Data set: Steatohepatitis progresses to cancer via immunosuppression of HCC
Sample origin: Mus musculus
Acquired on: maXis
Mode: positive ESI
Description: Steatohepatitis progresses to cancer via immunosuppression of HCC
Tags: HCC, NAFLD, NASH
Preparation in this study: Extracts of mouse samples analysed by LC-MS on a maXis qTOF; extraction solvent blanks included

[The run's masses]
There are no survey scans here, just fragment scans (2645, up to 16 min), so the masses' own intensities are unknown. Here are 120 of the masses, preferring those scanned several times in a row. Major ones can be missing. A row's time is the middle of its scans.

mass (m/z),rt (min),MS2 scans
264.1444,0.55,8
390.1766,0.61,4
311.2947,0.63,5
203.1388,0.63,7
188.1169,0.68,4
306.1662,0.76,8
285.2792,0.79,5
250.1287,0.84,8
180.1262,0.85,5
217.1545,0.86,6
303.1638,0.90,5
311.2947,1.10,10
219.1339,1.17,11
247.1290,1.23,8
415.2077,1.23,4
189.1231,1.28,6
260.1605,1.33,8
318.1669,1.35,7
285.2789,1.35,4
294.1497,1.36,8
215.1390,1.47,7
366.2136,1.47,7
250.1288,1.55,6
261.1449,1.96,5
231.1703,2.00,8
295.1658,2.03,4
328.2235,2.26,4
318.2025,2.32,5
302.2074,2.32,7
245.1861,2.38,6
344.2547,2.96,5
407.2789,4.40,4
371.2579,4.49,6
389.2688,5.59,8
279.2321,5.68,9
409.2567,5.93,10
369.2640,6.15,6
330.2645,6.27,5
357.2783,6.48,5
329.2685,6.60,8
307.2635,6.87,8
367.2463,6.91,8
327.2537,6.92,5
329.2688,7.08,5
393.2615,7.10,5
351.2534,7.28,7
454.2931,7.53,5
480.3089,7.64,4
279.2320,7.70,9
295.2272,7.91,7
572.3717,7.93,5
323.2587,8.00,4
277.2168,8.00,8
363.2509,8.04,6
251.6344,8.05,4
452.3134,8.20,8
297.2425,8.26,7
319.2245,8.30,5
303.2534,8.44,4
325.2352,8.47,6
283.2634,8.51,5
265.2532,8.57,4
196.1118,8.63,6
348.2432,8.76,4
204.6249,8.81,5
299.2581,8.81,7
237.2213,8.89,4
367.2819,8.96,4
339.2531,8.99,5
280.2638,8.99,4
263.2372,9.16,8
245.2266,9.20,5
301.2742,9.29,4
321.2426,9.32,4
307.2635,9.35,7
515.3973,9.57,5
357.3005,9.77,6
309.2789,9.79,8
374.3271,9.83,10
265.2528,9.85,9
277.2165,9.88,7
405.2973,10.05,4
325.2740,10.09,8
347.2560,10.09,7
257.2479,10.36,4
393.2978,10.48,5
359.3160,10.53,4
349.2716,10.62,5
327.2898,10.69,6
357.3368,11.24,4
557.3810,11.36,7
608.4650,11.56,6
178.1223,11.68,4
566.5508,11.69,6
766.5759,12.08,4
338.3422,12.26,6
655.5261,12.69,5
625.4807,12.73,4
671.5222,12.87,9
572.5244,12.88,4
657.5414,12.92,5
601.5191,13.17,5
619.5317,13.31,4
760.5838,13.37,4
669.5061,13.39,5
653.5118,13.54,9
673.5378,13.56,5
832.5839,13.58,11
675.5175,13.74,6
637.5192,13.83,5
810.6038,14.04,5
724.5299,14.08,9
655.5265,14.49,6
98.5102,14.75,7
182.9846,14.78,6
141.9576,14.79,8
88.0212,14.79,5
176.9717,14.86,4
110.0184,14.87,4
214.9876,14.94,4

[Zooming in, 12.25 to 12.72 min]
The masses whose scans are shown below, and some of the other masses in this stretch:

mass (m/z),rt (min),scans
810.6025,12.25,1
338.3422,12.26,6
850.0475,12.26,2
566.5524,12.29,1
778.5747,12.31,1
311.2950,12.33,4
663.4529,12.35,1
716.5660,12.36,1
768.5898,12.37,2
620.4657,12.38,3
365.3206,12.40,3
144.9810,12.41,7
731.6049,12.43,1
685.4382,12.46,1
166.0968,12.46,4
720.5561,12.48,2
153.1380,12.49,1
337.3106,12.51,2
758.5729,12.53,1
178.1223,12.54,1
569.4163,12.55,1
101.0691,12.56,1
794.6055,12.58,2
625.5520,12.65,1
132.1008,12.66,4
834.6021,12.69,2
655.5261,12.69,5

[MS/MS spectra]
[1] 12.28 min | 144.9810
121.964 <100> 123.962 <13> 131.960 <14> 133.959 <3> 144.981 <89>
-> Likely inorganic or metal-containing ion. Confidence 0.80.

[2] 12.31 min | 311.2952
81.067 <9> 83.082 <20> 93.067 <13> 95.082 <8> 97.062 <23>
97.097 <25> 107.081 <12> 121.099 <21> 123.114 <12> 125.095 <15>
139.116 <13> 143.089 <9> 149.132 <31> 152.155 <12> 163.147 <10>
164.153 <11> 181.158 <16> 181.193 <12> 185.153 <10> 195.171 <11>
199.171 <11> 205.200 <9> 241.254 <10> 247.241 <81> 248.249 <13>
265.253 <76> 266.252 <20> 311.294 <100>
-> Ion C20H39O2+, likely [M+H]+ of C20H38O2; structure open.

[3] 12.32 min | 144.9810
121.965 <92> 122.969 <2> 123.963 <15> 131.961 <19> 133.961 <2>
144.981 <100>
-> Likely inorganic or metal-containing ion. Confidence 0.80.

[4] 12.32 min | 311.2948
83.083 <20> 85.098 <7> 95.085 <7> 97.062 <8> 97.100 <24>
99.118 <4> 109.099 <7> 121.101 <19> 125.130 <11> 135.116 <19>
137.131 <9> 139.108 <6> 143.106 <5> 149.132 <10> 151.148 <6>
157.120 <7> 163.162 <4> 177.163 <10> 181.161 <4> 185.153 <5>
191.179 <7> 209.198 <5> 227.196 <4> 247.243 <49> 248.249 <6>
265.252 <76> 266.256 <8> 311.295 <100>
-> Ion C20H39O2+, likely [M+H]+ of C20H38O2; structure open. A better scan would help confirm this. Confidence 0.75.

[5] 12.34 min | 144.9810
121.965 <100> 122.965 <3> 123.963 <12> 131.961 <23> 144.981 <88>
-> Likely inorganic or metal-containing ion. Confidence 0.80.

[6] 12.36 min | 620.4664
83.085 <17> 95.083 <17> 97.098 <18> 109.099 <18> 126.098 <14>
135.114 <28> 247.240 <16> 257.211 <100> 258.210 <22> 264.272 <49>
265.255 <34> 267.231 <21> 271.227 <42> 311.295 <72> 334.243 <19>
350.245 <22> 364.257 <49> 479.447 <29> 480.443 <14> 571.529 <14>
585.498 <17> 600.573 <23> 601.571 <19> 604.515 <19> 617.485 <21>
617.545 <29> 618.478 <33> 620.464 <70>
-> Tentatively the lipid PE O-28:1 (C33H66NO7P, [M+H]+).

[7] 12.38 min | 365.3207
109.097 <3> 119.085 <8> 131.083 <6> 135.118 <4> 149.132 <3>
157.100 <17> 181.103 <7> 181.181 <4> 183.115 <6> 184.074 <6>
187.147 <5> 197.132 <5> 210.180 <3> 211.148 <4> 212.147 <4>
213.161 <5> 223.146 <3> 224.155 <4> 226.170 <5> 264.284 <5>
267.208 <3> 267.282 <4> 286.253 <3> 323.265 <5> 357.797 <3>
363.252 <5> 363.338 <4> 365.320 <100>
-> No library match. Formula: undetermined. By mass alone: 157.100 C12H13+, 149.132 C11H17+, 119.085 C9H11+.

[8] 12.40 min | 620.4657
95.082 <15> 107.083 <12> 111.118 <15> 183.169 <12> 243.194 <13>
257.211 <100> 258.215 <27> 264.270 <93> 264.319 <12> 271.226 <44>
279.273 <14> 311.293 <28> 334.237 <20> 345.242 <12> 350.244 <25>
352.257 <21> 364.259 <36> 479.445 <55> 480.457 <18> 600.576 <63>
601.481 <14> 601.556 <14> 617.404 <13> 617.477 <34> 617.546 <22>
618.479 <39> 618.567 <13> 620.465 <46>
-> Fragments: 479.445 C31H59O3+, 364.259 C18H39NO4P+, 350.244 C17H37NO4P+, 311.293 C20H39O2+, 271.226 C16H31O3+, 257.211 C15H29O3+. Ion formula probably C33H67NO7P+.

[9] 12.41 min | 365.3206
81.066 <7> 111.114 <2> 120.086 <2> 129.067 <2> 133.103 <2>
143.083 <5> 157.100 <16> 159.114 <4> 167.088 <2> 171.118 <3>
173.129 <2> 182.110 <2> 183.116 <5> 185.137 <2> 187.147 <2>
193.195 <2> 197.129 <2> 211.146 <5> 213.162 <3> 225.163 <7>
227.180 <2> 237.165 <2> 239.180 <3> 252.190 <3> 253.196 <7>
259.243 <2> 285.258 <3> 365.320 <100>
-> Assigned product ions: 285.258 C21H33+, 225.163 C17H21+, 213.162 C16H21+, 211.146 C16H19+, 183.116 C14H15+, 157.100 C12H13+. Ion formula probably C27H41+.

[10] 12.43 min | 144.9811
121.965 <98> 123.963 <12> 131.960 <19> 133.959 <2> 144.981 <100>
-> Likely inorganic or metal-containing ion. Confidence 0.80.

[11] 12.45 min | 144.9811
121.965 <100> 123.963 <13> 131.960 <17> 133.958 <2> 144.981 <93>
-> Likely inorganic or metal-containing ion. Confidence 0.80.

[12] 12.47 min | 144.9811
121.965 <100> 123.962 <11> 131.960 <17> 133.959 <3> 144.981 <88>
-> Likely inorganic or metal-containing ion. Confidence 0.80.

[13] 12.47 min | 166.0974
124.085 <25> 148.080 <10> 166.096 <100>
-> Ion formula C8H12N3O+; adduct and structure open. A better scan would help confirm this.

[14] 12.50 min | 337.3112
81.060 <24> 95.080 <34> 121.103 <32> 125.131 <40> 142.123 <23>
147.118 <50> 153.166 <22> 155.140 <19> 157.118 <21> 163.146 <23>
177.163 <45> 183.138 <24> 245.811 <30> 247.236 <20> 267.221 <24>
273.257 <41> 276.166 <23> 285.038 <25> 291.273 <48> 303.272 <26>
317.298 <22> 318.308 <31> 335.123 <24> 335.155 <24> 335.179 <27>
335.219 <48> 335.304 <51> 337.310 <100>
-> Ion formula probably C22H41O2+. A better scan would help confirm this. Much of the strong signal is not assigned to this ion.

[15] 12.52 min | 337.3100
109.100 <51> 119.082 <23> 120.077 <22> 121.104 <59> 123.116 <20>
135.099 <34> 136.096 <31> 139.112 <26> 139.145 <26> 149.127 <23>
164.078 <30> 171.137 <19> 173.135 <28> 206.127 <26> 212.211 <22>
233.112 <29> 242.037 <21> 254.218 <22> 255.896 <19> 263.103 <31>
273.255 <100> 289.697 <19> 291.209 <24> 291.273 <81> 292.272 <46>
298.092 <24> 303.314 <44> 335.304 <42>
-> Ion formula probably C22H41O2+. A better scan would help confirm this. Much of the strong signal is not assigned to this ion.

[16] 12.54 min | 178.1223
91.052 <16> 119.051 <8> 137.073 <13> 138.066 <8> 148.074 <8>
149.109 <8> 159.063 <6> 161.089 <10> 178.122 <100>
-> Ion formula probably C11H16NO+.

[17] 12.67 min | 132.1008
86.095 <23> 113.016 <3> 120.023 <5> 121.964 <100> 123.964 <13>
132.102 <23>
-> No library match. Formula: undetermined. Precursor loses CH2O2 to 86.095. By mass alone: 86.095 C5H12N+. Possible markers: 86.095 (leucine or isoleucine immonium).

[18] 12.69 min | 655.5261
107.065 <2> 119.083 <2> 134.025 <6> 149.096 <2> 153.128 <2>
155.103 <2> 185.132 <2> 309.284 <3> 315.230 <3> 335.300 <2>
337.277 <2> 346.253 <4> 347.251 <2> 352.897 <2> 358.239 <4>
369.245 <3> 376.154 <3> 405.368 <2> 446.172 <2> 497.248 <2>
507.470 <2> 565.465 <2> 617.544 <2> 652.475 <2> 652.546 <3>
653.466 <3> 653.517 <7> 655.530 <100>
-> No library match. Formula: undetermined. By mass alone: 153.128 C10H17O+, 149.096 C10H13O+.

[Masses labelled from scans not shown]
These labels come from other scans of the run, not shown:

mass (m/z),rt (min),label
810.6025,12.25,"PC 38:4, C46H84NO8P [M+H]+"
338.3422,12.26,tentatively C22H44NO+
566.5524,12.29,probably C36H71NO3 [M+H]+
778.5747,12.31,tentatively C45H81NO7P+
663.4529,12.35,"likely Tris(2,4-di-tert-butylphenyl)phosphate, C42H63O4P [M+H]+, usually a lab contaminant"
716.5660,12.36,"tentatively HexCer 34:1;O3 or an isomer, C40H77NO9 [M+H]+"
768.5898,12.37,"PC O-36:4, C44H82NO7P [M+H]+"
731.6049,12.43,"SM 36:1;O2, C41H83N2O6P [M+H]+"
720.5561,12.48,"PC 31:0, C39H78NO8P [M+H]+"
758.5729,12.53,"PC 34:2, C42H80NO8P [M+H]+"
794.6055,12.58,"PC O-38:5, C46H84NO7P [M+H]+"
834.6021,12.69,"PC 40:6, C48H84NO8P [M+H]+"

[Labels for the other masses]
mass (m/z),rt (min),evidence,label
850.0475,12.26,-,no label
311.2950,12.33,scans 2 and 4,probably C20H38O2 [M+H]+
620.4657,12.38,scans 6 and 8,"tentatively PE O-28:1, C33H66NO7P [M+H]+"
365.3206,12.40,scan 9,tentatively C27H41+
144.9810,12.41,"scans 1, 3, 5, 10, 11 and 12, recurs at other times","probably an inorganic or metal-containing ion (perhaps background, or a peak's tail)"
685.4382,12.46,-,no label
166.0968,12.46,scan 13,probably C8H12N3O+
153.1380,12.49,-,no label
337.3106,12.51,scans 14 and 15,tentatively C22H41O2+ (the spectrum may be mixed)
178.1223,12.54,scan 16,tentatively C11H16NO+
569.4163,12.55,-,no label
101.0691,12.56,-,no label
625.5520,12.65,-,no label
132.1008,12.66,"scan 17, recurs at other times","no label (perhaps background, or a peak's tail)"
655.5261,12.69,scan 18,no label